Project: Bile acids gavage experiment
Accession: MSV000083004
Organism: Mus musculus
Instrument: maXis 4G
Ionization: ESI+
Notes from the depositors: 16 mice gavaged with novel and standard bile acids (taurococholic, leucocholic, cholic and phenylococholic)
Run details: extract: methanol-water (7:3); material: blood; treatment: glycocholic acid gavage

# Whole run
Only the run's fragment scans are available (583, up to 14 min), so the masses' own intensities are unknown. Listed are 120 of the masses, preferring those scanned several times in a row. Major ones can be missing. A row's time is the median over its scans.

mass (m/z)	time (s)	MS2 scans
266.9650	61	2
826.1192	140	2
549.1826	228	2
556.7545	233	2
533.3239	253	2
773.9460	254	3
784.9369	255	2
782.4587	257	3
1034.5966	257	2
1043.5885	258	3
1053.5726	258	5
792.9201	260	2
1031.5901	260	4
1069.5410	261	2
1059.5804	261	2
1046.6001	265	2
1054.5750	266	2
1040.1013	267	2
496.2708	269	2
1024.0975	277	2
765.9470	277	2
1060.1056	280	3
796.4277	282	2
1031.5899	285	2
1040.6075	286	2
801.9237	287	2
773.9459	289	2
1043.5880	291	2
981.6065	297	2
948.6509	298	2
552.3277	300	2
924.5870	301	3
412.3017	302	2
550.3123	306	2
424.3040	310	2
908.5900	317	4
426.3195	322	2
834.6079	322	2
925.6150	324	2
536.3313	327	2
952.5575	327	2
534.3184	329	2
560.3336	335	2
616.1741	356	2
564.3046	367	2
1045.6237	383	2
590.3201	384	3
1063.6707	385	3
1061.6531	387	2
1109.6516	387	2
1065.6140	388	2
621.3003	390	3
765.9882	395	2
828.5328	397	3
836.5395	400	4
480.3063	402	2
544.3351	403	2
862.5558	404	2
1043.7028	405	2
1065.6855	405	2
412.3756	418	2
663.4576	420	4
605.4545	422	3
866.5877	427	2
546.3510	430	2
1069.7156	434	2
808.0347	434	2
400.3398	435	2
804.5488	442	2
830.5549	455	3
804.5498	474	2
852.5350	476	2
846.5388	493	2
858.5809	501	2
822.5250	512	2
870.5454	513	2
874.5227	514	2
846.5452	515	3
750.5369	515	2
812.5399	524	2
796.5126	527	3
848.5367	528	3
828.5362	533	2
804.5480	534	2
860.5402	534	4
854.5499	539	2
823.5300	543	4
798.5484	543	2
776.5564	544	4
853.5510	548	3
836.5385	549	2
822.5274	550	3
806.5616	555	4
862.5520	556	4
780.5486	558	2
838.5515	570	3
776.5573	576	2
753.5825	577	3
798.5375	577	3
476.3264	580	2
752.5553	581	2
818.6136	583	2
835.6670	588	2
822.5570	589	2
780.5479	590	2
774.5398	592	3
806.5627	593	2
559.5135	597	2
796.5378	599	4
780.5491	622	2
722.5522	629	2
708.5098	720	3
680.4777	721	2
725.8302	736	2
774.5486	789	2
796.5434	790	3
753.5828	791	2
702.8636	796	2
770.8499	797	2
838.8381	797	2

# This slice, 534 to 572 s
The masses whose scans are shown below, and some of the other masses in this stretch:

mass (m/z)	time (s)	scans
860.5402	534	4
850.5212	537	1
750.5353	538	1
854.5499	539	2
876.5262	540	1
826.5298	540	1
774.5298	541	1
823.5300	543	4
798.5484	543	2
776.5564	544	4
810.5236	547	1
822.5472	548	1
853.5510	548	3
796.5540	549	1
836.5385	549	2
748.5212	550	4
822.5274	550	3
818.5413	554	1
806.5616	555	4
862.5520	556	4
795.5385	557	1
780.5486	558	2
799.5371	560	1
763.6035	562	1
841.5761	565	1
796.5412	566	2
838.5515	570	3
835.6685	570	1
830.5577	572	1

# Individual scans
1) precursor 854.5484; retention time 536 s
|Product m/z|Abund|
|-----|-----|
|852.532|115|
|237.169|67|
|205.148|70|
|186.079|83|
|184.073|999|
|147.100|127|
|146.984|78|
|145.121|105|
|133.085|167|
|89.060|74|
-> Tentative composition C46H81NO11P+.

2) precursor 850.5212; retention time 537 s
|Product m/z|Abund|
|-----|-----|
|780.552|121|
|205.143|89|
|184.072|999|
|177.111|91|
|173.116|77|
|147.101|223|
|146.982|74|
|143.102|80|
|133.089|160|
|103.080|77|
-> Tentative composition C46H77NO11P+.

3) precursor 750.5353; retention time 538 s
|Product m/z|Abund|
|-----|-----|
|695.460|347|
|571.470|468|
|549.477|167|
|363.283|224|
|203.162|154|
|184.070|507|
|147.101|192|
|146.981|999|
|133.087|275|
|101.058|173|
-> Tentative composition C43H77NO7P+. A better scan would help confirm this.

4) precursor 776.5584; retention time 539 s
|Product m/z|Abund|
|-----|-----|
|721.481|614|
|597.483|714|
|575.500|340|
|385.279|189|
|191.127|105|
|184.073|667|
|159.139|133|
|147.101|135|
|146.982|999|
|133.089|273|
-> Tentative composition C45H79NO7P+.

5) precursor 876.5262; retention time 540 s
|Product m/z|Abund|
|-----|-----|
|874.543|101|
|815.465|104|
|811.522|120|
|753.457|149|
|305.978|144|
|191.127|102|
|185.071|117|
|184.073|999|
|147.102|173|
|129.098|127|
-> Tentative composition C46H80NNaO11P+. This ion alone may not settle the call.

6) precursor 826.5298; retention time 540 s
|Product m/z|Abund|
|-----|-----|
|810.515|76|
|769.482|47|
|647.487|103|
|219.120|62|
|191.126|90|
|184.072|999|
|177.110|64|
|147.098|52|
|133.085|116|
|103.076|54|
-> A weak lead: PC 40:10, C48H76NO8P, [M+H]+. A better scan would help confirm this.

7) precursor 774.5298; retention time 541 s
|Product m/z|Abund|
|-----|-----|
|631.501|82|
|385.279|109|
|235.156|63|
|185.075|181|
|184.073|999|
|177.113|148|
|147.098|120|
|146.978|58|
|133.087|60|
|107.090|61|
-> Tentative composition C41H77NO10P+.

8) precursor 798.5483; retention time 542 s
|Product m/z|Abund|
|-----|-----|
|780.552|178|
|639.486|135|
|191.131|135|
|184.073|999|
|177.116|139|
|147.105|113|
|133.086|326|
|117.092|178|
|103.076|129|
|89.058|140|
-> Fragments with one fitting formula: 117.092 C6H13O2+, 103.076 C5H11O2+. No confident formula. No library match.

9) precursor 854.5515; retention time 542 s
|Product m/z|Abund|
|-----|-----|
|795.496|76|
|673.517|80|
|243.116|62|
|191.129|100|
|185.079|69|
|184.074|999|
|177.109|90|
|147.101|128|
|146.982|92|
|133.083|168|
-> Tentative composition C46H81NO11P+. Likely class: Glycerophospholipids.

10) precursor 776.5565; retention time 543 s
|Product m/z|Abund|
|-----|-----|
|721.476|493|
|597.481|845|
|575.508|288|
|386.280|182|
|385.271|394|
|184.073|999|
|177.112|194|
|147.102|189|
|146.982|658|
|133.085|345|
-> Tentative composition C45H79NO7P+.

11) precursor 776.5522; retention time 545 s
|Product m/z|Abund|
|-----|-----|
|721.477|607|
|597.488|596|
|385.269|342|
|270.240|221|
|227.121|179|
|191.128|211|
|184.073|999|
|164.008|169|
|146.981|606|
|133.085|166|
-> Tentative composition C45H79NO7P+. A better scan would help confirm this.

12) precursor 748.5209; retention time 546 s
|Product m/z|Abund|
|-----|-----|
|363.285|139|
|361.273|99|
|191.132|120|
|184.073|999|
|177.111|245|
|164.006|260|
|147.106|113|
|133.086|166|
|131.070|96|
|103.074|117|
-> Tentative composition C43H75NO7P+. A better scan would help confirm this.

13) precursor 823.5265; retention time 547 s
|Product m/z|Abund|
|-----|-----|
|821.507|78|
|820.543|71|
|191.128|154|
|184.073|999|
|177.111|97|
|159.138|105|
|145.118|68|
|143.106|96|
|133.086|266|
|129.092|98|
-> A weak lead: PS 39:6, C45H76NO10P, [M+H]+. The selected precursor is its M+1 isotope peak.

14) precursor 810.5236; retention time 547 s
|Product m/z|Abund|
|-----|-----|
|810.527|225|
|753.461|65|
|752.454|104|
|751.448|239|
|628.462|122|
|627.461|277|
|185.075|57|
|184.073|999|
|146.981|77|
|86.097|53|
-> Precursor loses C3H9N to 751.448. Ion C44H77NO10P+, likely [M+H]+ of C44H76NO10P; structure open. Likely class: Glycerophospholipids. A better scan would help confirm this.
Ranked candidates:
- PC(DiMe(9,3)/DiMe(9,3)), CCCc1oc(CCCCCCCCC(=O)OCC(COP(=O)(O)OCC[N+](C)(C)C)OC(=O)CCCCCCCCc2oc(CCC)c(C)c2C)c(C)c1C as [M]+: 16%
- CCCCCCCCCCCCCCCC(=O)OCC(COP(=O)(O)OCC[N+](C)(C)C)OC(=O)CCCC=CCC1C=CC(=O)C1=CC1OC1CCCCC as [M+H]+: 9%
- CCCCCC(=O)C=CC=CCCCCCCCC(=O)OC(COC(=O)CCCCCCCCc1oc(CCC)c(C)c1C)COP(=O)(O)OCC[N+](C)(C)C as [M+H]+: 6%
- CCCCCC=CCC1C=CC(=O)C1=CC1OC1CCCC(=O)OC(COC(=O)CCCCCCCCCCCCCCC)COP(=O)(O)OCC[N+](C)(C)C as [M]+: 6%
- CCCCCC(=O)C=CC=CCCCCCCCC(=O)OCC(COP(=O)(O)OCC[N+](C)(C)C)OC(=O)CCCCCCCCc1oc(CCC)c(C)c1C as [M+H]+: 6%
- not listed: 57%

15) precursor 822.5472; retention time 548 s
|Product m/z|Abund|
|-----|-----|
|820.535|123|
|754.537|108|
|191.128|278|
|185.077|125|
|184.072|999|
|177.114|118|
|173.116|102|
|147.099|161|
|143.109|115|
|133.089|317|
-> No confident formula. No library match.

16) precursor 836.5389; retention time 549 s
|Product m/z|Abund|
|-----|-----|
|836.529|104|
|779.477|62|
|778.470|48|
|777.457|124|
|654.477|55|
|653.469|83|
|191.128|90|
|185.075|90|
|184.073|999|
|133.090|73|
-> Tentative composition C46H79NO10P+. Likely class: Glycerophospholipids. A better scan would help confirm this.

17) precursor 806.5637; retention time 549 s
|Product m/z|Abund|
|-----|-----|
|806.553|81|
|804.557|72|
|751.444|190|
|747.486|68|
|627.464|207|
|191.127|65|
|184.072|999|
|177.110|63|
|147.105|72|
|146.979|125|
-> Ion C46H81NO8P+, likely [M+H]+ of C46H80NO8P; structure open.

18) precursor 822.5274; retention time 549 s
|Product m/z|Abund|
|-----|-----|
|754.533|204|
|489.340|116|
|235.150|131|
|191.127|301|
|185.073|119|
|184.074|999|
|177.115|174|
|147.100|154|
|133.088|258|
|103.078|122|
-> Tentative composition C45H77NO10P+.

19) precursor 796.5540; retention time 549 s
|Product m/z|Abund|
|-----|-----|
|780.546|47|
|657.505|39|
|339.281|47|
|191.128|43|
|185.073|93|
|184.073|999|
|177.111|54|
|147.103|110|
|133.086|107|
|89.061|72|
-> Tentative composition C44H79NO9P+. A better scan would help confirm this.

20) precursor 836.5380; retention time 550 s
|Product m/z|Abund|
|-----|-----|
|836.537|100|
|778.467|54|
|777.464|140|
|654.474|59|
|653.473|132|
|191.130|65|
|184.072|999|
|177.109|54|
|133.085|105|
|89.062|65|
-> Precursor loses C3H9N to 777.464. Ion C46H79NO10P+, likely [M+H]+ of C46H78NO10P; structure open.

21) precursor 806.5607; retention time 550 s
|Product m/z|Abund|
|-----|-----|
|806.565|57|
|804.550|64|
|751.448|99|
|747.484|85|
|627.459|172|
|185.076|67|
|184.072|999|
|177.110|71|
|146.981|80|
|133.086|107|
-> Tentative composition C46H81NO8P+.

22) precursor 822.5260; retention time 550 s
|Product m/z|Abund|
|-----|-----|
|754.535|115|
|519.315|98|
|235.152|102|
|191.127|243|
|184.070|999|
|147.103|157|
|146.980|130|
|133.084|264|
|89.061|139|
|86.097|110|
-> Tentative composition C45H77NO10P+.

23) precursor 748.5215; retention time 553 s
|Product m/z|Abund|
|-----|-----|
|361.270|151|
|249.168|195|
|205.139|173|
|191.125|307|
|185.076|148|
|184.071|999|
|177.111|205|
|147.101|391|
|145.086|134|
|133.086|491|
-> Tentative composition C43H75NO7P+. A better scan would help confirm this.

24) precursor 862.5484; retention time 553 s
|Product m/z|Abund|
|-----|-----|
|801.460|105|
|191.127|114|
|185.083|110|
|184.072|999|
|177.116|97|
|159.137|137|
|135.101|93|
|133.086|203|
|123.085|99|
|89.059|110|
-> Fragments with one fitting formula: 135.101 C6H15O3+, 89.059 C4H9O2+. No confident formula. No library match.

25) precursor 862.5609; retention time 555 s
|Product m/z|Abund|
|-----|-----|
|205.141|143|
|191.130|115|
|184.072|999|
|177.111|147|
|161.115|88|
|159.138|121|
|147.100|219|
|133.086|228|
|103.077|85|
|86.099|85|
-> Tentative composition C48H81NO10P+.

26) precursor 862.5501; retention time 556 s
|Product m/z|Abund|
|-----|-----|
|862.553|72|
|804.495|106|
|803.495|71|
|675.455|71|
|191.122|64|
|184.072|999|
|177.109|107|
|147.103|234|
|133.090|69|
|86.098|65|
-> A weak lead: PC 40:8;O2, C48H80NO10P, [M+H]+. A better scan would help confirm this.

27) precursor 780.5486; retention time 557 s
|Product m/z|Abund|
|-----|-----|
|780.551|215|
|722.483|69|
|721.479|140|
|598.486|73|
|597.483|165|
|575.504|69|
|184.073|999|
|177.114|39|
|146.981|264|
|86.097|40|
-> Precursor loses C3H9N to 721.479. Tentative composition C42H80NNaO8P+.

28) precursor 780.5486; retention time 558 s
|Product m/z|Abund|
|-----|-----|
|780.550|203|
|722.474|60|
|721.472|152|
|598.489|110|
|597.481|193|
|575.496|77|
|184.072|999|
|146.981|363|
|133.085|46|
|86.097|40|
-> Precursor loses C3H9N to 721.472. Tentative composition C42H80NNaO8P+.

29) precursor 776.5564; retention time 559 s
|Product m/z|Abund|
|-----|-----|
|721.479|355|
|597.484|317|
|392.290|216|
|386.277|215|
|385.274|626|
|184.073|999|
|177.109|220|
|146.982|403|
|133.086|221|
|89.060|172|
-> Ion C45H79NO7P+, likely [M+H-H2O]+ of C45H80NO8P; structure open.

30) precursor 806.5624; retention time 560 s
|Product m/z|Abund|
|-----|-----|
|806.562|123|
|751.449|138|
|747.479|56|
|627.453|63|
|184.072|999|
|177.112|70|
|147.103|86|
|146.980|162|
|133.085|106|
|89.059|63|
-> Tentative composition C46H81NO8P+.

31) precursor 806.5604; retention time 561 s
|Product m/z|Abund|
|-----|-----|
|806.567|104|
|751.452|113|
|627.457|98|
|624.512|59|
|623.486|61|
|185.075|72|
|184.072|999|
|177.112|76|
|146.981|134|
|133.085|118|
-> Probably PC 38:6, C46H80NO8P, as [M+H]+. A better scan would help confirm this.

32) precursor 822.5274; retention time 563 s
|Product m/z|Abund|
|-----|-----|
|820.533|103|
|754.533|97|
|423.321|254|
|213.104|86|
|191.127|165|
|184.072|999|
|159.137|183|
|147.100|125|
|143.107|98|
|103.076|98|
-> A weak lead: PS 39:6, C45H76NO10P, [M+H]+.

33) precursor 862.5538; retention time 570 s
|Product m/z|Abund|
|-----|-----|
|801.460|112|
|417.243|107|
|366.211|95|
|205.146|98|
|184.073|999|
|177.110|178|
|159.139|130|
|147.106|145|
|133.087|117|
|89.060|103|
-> Tentative composition C46H82NNaO10P+. This ion alone may not settle the call.

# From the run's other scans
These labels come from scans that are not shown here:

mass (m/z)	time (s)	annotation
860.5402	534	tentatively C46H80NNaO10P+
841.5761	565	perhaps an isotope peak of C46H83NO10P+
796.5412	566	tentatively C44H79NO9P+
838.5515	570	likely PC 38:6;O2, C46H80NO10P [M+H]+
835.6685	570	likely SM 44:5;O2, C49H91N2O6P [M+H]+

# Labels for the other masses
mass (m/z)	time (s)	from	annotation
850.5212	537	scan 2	tentatively C46H77NO11P+
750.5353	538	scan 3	tentatively C43H77NO7P+
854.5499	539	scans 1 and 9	tentatively C46H81NO11P+
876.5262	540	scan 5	tentatively C46H80NNaO11P+
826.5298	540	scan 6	tentatively PC 40:10, C48H76NO8P [M+H]+
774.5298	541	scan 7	tentatively C41H77NO10P+
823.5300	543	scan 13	perhaps an isotope peak of C45H77NO10P+
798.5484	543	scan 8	no label
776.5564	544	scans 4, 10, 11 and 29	probably C45H80NO8P [M+H-H2O]+
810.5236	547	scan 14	probably C44H76NO10P [M+H]+
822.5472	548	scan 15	no label
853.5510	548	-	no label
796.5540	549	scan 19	tentatively C44H79NO9P+
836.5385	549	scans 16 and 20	probably C46H78NO10P [M+H]+
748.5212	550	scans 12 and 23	tentatively C43H75NO7P+
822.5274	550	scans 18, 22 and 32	tentatively PS 39:6, C45H76NO10P [M+H]+
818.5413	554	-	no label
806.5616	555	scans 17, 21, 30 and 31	likely PC 38:6, C46H80NO8P [M+H]+
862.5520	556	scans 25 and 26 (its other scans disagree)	tentatively PC 40:8;O2, C48H80NO10P [M+H]+
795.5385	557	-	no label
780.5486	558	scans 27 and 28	tentatively C42H80NNaO8P+
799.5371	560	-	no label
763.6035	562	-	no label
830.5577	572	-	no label